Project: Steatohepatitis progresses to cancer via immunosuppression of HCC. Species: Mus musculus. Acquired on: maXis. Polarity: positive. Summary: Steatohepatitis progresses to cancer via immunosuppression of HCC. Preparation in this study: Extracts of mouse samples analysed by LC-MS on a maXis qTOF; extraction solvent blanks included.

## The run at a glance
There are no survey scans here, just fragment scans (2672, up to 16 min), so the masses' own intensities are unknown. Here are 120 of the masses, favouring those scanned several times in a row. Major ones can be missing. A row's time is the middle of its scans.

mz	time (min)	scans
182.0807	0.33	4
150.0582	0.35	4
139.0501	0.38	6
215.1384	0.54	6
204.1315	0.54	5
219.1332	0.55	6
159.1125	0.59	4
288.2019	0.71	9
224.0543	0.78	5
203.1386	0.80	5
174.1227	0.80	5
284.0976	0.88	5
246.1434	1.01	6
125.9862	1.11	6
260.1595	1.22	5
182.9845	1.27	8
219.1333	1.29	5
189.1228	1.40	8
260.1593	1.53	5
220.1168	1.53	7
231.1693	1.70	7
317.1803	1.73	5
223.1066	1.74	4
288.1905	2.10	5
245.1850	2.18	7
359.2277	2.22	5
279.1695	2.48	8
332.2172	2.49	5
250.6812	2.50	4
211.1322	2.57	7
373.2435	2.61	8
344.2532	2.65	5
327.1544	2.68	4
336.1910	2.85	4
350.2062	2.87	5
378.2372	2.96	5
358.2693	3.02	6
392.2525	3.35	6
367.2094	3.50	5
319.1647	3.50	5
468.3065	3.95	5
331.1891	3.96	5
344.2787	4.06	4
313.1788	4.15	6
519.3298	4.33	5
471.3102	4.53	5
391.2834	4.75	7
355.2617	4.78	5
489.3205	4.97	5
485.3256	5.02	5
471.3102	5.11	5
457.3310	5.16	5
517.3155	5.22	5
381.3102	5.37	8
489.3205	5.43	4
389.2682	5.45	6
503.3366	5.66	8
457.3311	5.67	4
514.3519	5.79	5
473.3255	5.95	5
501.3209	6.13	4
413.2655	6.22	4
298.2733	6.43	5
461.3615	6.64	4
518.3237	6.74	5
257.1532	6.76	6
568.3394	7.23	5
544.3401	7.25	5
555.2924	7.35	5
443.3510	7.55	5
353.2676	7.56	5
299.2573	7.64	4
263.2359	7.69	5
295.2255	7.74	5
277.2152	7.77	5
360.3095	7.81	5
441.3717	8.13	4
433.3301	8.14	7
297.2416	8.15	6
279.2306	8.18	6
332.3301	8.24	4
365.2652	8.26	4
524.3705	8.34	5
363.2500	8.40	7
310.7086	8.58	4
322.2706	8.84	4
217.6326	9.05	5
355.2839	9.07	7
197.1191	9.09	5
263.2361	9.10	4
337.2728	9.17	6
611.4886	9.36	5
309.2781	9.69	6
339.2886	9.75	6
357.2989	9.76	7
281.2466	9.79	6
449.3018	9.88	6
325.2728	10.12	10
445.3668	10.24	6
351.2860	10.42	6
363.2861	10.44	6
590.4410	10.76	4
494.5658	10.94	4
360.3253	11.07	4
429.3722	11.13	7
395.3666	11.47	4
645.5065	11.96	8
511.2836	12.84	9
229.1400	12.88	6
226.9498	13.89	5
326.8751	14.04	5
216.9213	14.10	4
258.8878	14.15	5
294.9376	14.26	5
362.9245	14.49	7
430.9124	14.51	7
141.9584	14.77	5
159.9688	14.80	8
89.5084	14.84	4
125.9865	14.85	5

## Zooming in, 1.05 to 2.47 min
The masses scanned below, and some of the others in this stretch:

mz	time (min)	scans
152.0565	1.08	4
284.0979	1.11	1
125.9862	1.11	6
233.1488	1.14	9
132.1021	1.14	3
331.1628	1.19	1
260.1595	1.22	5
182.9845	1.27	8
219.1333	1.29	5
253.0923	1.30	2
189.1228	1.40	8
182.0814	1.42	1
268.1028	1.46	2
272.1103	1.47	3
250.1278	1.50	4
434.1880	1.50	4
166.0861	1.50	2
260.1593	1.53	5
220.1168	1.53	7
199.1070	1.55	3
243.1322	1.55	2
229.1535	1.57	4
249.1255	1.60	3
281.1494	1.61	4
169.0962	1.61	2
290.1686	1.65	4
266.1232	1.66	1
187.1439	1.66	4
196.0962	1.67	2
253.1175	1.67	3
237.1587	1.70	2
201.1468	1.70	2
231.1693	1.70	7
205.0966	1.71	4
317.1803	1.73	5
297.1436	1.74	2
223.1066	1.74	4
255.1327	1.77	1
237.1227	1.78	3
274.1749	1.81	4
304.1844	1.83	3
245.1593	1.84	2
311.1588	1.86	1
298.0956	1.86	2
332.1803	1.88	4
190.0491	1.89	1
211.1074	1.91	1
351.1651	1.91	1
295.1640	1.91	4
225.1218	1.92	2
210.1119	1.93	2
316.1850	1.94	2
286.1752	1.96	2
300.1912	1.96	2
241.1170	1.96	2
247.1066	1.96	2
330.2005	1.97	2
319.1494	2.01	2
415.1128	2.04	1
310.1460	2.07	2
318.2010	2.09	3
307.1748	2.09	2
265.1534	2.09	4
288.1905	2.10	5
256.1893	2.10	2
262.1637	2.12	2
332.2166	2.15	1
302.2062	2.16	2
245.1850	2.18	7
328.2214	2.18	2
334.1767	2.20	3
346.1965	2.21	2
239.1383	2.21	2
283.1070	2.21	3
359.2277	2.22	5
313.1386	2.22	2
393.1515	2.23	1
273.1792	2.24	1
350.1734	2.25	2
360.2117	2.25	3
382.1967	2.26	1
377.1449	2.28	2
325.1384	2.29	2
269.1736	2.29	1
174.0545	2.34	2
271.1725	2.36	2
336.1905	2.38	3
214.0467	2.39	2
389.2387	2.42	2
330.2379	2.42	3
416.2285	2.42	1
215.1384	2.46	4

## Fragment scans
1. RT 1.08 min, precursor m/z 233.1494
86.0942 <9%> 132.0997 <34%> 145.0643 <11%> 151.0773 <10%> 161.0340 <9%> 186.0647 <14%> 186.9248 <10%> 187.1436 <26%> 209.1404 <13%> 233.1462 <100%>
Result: Precursor loses CH2O2 to 187.1436. No formula scored well. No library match.

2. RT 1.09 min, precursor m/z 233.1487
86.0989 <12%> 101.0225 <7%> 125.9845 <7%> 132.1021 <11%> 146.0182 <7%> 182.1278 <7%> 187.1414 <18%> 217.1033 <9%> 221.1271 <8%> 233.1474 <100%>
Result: Composition C10H21N2O4+; not identified further. This scan alone may not settle the call.

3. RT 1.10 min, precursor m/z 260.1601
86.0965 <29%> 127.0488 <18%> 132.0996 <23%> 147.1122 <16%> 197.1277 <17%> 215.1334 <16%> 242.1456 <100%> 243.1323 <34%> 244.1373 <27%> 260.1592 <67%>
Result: Likely formula C11H21N3O4 ([M+H]+, ion C11H22N3O4+).

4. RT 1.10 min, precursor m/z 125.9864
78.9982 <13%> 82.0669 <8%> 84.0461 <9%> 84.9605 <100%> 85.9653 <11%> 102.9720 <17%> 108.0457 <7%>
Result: Likely calcium adduct ion: CaC3H4NO2+.

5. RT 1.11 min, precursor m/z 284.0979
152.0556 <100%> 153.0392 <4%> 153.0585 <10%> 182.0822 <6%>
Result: Composition C10H14N5O5+; not identified further. This scan alone may not settle the call.

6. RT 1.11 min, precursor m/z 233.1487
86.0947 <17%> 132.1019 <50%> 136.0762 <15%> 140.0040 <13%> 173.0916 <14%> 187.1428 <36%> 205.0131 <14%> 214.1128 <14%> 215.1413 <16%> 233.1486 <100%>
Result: Composition C10H21N2O4+; not identified further.

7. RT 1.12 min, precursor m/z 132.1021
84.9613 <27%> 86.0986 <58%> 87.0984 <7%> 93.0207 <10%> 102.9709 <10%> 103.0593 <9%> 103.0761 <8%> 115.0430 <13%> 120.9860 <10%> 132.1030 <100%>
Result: Composition C6H14NO2+; not identified further. This scan alone may not settle the call.

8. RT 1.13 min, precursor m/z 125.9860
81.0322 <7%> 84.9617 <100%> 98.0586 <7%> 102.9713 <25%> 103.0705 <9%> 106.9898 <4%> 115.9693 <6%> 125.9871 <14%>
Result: Likely calcium adduct ion: CaC3H4NO2+.

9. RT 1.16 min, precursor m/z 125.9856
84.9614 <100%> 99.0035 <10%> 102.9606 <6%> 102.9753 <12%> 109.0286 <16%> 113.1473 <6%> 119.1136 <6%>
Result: Likely inorganic or metal-containing ion.

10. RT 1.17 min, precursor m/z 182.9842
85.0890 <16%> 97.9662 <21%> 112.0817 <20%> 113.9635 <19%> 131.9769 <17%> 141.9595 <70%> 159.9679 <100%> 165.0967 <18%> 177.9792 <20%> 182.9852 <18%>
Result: Likely inorganic or metal-containing ion. This scan alone may not settle the call.

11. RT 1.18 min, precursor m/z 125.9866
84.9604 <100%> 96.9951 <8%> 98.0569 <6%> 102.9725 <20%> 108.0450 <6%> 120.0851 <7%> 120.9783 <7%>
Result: Likely calcium adduct ion: CaC3H4NO2+.

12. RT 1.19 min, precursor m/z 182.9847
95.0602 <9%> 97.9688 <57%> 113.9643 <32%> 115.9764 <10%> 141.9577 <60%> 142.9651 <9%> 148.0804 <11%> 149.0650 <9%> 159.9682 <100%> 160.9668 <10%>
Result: Likely inorganic or metal-containing ion.

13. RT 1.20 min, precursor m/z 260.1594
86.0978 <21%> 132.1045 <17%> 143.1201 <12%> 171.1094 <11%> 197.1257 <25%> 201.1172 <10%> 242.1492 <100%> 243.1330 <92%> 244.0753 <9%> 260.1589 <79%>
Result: Likely formula C11H21N3O4 ([M+H]+, ion C11H22N3O4+). Class: Carboxylic acids and derivatives.
Fragment ions:
242.1492 C11H20N3O3+
243.1330 C11H19N2O4+
260.1589 C11H22N3O4+ precursor
Chance of each structure for C11H18N2O4 [M+NH4]+:
Pyroglutamylleucine, CC(C)CC(NC(=O)C1CCC(=O)N1)C(=O)O 0.15
other 0.85

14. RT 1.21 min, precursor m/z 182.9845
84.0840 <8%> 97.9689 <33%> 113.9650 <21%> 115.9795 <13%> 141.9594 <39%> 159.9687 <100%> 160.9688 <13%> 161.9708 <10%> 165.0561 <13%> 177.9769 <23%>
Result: Likely inorganic or metal-containing ion.

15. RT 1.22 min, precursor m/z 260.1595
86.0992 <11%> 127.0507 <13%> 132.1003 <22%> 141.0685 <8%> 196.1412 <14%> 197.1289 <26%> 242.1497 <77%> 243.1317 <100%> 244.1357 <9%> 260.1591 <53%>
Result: Composition C11H22N3O4+; not identified further. This scan alone may not settle the call.

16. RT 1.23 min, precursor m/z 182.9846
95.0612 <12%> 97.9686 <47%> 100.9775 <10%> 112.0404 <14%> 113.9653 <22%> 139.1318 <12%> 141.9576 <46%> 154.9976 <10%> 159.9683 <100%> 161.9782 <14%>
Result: Likely inorganic or metal-containing ion. This scan alone may not settle the call.

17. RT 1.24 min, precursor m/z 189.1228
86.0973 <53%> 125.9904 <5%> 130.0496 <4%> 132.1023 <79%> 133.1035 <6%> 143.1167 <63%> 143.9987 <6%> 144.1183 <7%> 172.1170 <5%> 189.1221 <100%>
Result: [M+H]+ of C8H16N2O3; probably Gly-Leu, CC(C)CC(NC(=O)CN)C(=O)O or a near isomer. Class: Carboxylic acids and derivatives. This scan alone may not settle the call.
Fragment ions:
130.0496 C5H8NO3+
132.1023 C6H14NO2+
143.1167 C7H15N2O+
189.1221 C8H17N2O3+ precursor

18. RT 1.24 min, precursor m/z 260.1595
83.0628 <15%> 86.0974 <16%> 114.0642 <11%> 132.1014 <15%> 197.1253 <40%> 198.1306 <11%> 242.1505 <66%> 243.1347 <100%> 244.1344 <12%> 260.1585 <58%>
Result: Likely formula C11H21N3O4 ([M+H]+, ion C11H22N3O4+). This scan alone may not settle the call.
Fragment ions:
132.1014 C6H14NO2+
242.1505 C11H20N3O3+
243.1347 C11H19N2O4+
260.1585 C11H22N3O4+ precursor
Chance of each structure for C11H18N2O4 [M+NH4]+:
Pyroglutamylleucine, CC(C)CC(NC(=O)C1CCC(=O)N1)C(=O)O 0.13
other 0.87

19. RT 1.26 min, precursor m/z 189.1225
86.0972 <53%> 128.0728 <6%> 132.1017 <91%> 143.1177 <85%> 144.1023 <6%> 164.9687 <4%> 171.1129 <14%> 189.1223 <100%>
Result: [M+H]+ of C8H16N2O3; probably Gly-Leu, CC(C)CC(NC(=O)CN)C(=O)O or a near isomer. Class: Carboxylic acids and derivatives. This scan alone may not settle the call.
Fragment ions:
132.1017 C6H14NO2+
143.1177 C7H15N2O+
144.1023 C7H14NO2+
171.1129 C8H15N2O2+
189.1223 C8H17N2O3+ precursor

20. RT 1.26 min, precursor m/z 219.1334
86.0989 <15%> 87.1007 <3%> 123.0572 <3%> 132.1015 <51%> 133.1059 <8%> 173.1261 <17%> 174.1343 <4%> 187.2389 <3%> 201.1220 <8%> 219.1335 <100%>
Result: Tentatively Serylleucine, CC(C)CC(NC(=O)C(N)CO)C(=O)O or a related isomer (C9H18N2O4, [M+H]+). Class: Carboxylic acids and derivatives.
Fragment ions:
132.1015 C6H14NO2+
201.1220 C9H17N2O3+
219.1335 C9H19N2O4+ precursor
Chance of each structure for C9H18N2O4 [M+H]+:
Serylleucine, CC(C)CC(NC(=O)C(N)CO)C(=O)O 0.22
CC(C)CC(NC(=O)C(O)CN)C(=O)O 0.07
other 0.71

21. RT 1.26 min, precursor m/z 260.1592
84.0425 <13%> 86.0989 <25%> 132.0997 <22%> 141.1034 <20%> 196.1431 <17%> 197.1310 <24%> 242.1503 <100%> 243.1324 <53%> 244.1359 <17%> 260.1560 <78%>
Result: Precursor loses NH3 to 243.1324, CH2O2 + H2O to 196.1431. Tentative formulas, best first: C11H22N3O4+, score 0.90. The first would be C11H21N3O4 as [M+H]+. Assuming C11H22N3O4+: fragments: 243.1324 C11H19N2O4+, 242.1503 C11H20N3O3+, 196.1431 C10H18N3O+. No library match.

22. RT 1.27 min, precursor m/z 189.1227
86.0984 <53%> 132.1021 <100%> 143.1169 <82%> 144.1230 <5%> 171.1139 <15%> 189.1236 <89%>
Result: Composition C8H17N2O3+; not identified further. Class: Carboxylic acids and derivatives. This scan alone may not settle the call.
Fragment ions:
132.1021 C6H14NO2+
143.1169 C7H15N2O+
189.1236 C8H17N2O3+ precursor

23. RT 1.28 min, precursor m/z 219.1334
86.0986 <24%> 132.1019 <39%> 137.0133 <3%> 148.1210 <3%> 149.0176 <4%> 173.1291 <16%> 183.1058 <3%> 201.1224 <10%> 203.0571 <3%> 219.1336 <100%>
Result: [M+H]+ of C9H18N2O4; probably Serylleucine, CC(C)CC(NC(=O)C(N)CO)C(=O)O or a near isomer. Class: Carboxylic acids and derivatives.
Fragment ions:
132.1019 C6H14NO2+
173.1291 C8H17N2O2+
201.1224 C9H17N2O3+
219.1336 C9H19N2O4+ precursor
Chance of each structure for C9H18N2O4 [M+H]+:
Serylleucine, CC(C)CC(NC(=O)C(N)CO)C(=O)O 0.43
Ser-Ile, CCC(C)C(NC(=O)C(N)CO)C(=O)O 0.08
CC(C)CC(NC(=O)C(O)CN)C(=O)O 0.05
other 0.44

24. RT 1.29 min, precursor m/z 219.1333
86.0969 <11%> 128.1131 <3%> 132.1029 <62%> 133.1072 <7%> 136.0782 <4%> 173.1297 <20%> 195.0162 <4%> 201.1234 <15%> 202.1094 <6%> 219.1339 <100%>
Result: Composition C9H19N2O4+; not identified further.

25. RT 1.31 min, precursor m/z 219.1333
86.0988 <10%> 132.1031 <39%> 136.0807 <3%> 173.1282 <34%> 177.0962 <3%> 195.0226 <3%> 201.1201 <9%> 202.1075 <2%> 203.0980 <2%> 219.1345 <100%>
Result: Composition C9H19N2O4+; not identified further. This scan alone may not settle the call.

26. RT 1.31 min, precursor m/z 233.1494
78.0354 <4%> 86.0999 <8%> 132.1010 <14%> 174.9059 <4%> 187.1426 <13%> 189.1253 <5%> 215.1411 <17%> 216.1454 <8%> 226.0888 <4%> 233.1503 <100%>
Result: Composition C10H21N2O4+; not identified further. This scan alone may not settle the call.

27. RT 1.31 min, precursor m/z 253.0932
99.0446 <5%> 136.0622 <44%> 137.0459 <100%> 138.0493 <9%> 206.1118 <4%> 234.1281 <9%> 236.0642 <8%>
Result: Tentatively Deoxyinosine, O=c1[nH]cnc2c1ncn2C1CC(O)C(CO)O1 or a related isomer (C10H12N4O4, [M+H]+). This scan alone may not settle the call.
Fragment ions:
99.0446 C5H7O2+
136.0622 C7H8N2O+•
137.0459 C5H5N4O+
Chance of each structure for C10H12N4O4 [M+H]+:
Deoxyinosine, O=c1[nH]cnc2c1ncn2C1CC(O)C(CO)O1 0.32
O=c1[nH]cnc2c1ncn2C1OC(CO)CC1O 0.05
other 0.63

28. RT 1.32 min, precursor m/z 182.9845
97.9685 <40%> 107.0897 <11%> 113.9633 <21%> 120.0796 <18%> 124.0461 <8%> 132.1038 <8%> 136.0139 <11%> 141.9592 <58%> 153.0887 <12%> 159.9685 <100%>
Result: Likely inorganic or metal-containing ion.

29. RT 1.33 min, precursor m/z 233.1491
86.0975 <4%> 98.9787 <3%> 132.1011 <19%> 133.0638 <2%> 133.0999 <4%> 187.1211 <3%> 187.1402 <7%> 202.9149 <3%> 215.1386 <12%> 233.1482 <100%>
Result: Tentatively Threonylleucine, CC(C)CC(NC(=O)C(N)C(C)O)C(=O)O or a related isomer (C10H20N2O4, [M+H]+). Class: Carboxylic acids and derivatives.
Fragment ions:
132.1011 C6H14NO2+
133.0638 C9H9O+
215.1386 C10H19N2O3+
233.1482 C10H21N2O4+ precursor
Chance of each structure for C10H20N2O4 [M+H]+:
Threonylleucine, CC(C)CC(NC(=O)C(N)C(C)O)C(=O)O 0.22
2-[(3-amino-2-hydroxybutanoyl)amino]-4-methylpentanoic acid, CC(C)CC(NC(=O)C(O)C(C)N)C(=O)O 0.07
other 0.71

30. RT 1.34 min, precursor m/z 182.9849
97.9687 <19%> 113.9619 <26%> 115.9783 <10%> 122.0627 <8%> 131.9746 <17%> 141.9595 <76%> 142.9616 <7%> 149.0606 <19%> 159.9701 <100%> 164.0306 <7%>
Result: Likely inorganic or metal-containing ion.

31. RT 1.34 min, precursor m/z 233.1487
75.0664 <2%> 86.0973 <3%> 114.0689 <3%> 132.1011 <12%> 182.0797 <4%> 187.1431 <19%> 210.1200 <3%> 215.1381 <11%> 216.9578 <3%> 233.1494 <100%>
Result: Likely formula C10H20N2O4 ([M+H]+, ion C10H21N2O4+). Class: Carboxylic acids and derivatives.
Fragment ions:
132.1011 C6H14NO2+
187.1431 C9H19N2O2+
215.1381 C10H19N2O3+
233.1494 C10H21N2O4+ precursor
Chance of each structure for C10H20N2O4 [M+H]+:
2-[(3-amino-2-hydroxybutanoyl)amino]-4-methylpentanoic acid, CC(C)CC(NC(=O)C(O)C(C)N)C(=O)O 0.09
Threonylleucine, CC(C)CC(NC(=O)C(N)C(C)O)C(=O)O 0.05
other 0.86

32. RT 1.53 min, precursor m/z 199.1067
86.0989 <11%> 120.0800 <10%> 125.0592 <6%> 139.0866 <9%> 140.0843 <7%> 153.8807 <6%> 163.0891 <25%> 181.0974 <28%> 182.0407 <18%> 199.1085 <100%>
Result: Likely formula C9H14N2O3 ([M+H]+, ion C9H15N2O3+).

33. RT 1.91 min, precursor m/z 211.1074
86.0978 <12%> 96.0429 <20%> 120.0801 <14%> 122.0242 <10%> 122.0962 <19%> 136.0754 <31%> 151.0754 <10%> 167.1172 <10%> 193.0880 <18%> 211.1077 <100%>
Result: Best ion formula, uncertain: C10H15N2O3+.

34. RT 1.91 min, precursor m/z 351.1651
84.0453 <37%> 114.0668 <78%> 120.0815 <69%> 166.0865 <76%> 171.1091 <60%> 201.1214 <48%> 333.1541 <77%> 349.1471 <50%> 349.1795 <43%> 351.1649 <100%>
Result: Best ion formula, uncertain: C16H23N4O5+.

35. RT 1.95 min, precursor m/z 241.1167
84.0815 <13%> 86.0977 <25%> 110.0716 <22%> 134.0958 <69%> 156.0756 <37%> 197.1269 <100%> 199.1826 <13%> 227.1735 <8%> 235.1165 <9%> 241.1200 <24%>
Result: Likely formula C11H16N2O4 ([M+H]+, ion C11H17N2O4+). This scan alone may not settle the call.
Fragment ions:
84.0815 C5H10N+
134.0958 C9H12N+
197.1269 C10H17N2O2+
241.1200 C11H17N2O4+ precursor

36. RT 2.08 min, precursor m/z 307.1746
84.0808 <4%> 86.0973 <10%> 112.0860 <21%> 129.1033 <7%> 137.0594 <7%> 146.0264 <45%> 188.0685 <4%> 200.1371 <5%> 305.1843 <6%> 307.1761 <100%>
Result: Low-mass fragments fit 112.0860 C5H10N3+, 84.0808 C5H10N+. No formula scored well. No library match.

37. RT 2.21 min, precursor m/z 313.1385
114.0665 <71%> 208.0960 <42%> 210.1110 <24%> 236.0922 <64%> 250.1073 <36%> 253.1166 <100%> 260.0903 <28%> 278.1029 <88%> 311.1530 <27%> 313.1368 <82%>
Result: Best ion formula, uncertain: C14H21N2O6+.
Fragment ions:
208.0960 C11H14NO3+
210.1110 C11H16NO3+
236.0922 C12H14NO4+
250.1073 C13H16NO4+
253.1166 C12H17N2O4+
260.0903 C14H14NO4+
278.1029 C14H16NO5+
313.1368 C14H21N2O6+ precursor

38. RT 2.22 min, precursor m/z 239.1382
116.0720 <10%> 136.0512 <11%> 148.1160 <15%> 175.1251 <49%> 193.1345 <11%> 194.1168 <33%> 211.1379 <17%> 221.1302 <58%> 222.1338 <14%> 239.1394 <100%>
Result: Best ion formula, uncertain: C12H19N2O3+.

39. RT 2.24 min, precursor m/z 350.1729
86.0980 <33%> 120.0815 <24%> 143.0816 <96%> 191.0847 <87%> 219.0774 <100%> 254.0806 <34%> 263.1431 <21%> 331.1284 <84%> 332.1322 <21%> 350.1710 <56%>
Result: No formula scored well. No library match.

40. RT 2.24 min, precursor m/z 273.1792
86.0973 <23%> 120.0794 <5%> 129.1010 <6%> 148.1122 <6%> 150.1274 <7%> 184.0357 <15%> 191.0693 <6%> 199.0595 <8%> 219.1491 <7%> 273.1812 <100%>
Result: Low-mass fragments fit 150.1274 C10H16N+. No formula scored well. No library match.

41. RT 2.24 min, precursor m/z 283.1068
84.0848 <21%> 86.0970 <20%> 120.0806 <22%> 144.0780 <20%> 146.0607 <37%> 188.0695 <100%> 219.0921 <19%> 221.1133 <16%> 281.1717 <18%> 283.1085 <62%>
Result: Likely formula C16H14N2O3 ([M+H]+, ion C16H15N2O3+).

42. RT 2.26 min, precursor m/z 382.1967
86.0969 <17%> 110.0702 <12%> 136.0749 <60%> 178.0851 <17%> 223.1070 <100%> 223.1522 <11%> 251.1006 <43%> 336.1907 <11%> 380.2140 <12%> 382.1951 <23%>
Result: Tentatively Ser-Tyr-Ile, CCC(C)C(NC(=O)C(Cc1ccc(O)cc1)NC(=O)C(N)CO)C(=O)O or a related isomer (C18H27N3O6, [M+H]+).
Fragment ions:
86.0969 C5H12N+
110.0702 C5H8N3+
136.0749 C8H10NO+
178.0851 C10H12NO2+
223.1070 C11H15N2O3+
251.1006 C12H15N2O4+
336.1907 C17H26N3O4+
382.1951 C18H28N3O6+ precursor
Chance of each structure for C18H27N3O6 [M+H]+:
Ser-Tyr-Ile, CCC(C)C(NC(=O)C(Cc1ccc(O)cc1)NC(=O)C(N)CO)C(=O)O 0.17
Ser-Tyr-Leu, CC(C)CC(NC(=O)C(Cc1ccc(O)cc1)NC(=O)C(N)CO)C(=O)O 0.13
other 0.70

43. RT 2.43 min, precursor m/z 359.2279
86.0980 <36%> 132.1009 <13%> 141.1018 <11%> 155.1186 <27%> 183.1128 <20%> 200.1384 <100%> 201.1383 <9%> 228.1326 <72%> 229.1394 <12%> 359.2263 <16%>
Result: Tentatively Asn-Leu-Ile, CCC(C)C(NC(=O)C(CC(C)C)NC(=O)C(N)CC(N)=O)C(=O)O or a related isomer (C16H30N4O5, [M+H]+). Class: Polypeptides.
Fragment ions:
132.1009 C6H14NO2+
141.1018 C7H13N2O+
183.1128 C9H15N2O2+
200.1384 C9H18N3O2+
201.1383 C13H17N2+
228.1326 C10H18N3O3+
359.2263 C16H31N4O5+ precursor

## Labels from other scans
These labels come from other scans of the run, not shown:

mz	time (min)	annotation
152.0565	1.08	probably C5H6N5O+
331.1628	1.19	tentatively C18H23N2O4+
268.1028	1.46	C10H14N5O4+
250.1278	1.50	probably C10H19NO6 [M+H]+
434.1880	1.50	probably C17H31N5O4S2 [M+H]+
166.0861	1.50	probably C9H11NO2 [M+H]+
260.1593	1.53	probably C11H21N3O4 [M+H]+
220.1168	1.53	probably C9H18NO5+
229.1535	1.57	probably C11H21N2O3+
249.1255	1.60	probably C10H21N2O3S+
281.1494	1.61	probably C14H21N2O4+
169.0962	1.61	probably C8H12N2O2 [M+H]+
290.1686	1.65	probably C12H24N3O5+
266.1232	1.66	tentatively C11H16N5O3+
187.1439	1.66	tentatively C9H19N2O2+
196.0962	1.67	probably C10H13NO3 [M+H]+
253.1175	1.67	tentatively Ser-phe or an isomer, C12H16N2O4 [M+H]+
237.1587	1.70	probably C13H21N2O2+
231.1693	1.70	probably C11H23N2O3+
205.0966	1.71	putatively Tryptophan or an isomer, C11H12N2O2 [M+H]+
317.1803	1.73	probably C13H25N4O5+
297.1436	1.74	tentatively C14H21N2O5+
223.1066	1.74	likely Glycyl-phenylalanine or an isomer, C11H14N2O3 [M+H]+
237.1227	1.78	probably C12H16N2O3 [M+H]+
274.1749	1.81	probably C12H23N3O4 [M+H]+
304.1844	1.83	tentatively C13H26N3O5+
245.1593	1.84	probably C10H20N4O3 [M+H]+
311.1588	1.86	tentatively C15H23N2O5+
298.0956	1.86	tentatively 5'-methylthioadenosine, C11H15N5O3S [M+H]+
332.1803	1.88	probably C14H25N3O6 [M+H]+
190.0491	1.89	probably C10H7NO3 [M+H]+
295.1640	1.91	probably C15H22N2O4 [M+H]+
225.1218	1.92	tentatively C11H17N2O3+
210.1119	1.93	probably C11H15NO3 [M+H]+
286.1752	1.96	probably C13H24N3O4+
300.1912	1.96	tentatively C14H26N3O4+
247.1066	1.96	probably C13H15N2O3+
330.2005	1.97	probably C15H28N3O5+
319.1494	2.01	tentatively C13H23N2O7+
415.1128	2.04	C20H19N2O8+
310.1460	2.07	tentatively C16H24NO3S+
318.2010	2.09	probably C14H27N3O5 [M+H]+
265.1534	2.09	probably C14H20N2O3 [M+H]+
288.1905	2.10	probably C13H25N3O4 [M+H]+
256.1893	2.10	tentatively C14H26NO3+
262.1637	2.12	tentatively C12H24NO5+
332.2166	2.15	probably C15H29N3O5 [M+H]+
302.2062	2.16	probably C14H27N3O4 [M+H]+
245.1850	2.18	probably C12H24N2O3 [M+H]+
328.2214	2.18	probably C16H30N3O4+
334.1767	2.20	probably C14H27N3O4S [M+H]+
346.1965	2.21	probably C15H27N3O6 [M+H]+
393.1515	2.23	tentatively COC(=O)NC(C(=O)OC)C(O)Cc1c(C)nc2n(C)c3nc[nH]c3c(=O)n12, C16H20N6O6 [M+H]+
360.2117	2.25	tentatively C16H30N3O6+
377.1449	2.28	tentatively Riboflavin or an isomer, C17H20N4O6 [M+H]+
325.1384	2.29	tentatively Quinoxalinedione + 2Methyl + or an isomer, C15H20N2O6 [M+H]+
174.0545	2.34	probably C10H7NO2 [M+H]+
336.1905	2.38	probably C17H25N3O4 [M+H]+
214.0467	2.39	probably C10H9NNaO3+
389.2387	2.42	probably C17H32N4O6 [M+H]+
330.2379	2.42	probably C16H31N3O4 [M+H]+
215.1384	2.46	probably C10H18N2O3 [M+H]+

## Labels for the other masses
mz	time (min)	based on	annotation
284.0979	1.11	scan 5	probably C10H14N5O5+
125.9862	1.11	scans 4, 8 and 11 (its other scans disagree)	probably a calcium adduct ion
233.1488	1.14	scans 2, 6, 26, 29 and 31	tentatively Threonylleucine or an isomer, C10H20N2O4 [M+H]+
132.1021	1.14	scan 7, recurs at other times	probably C6H14NO2+ (perhaps background, or a peak's tail)
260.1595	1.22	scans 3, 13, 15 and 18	probably C11H21N3O4 [M+H]+
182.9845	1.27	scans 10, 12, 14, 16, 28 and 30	probably an inorganic or metal-containing ion
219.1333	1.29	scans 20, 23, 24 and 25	likely Serylleucine or an isomer, C9H18N2O4 [M+H]+
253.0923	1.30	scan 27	tentatively Deoxyinosine or an isomer, C10H12N4O4 [M+H]+
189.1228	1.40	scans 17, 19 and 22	likely Gly-Leu or an isomer, C8H16N2O3 [M+H]+
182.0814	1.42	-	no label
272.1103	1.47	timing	probably [M+Na]+ of the molecule that gives 250.1278 (C10H19NO6)
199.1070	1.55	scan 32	probably C9H14N2O3 [M+H]+
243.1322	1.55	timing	probably [M+H-NH3]+ of the molecule that gives 260.1593 (C11H21N3O4)
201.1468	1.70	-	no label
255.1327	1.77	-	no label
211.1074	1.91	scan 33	tentatively C10H15N2O3+
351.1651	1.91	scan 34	tentatively C16H23N4O5+
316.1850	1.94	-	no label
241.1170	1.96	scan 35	probably C11H16N2O4 [M+H]+
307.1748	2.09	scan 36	no label
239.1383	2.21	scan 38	tentatively C12H19N2O3+
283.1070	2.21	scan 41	probably C16H14N2O3 [M+H]+
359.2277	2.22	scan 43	tentatively Asn-Leu-Ile or an isomer, C16H30N4O5 [M+H]+
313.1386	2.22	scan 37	tentatively C14H21N2O6+
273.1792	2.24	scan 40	no label
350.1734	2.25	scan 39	no label
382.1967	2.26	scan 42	tentatively Ser-Tyr-Ile or an isomer, C18H27N3O6 [M+H]+
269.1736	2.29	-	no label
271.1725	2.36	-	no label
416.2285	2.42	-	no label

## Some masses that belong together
- At 1.50 min, 2 masses probably come from one molecule, C10H19NO6: 250.1278 [M+H]+ and 272.1103 [M+Na]+.
- At 1.53 min, 2 masses probably come from one molecule, C11H21N3O4: 260.1593 [M+H]+ and 243.1322 [M+H-NH3]+.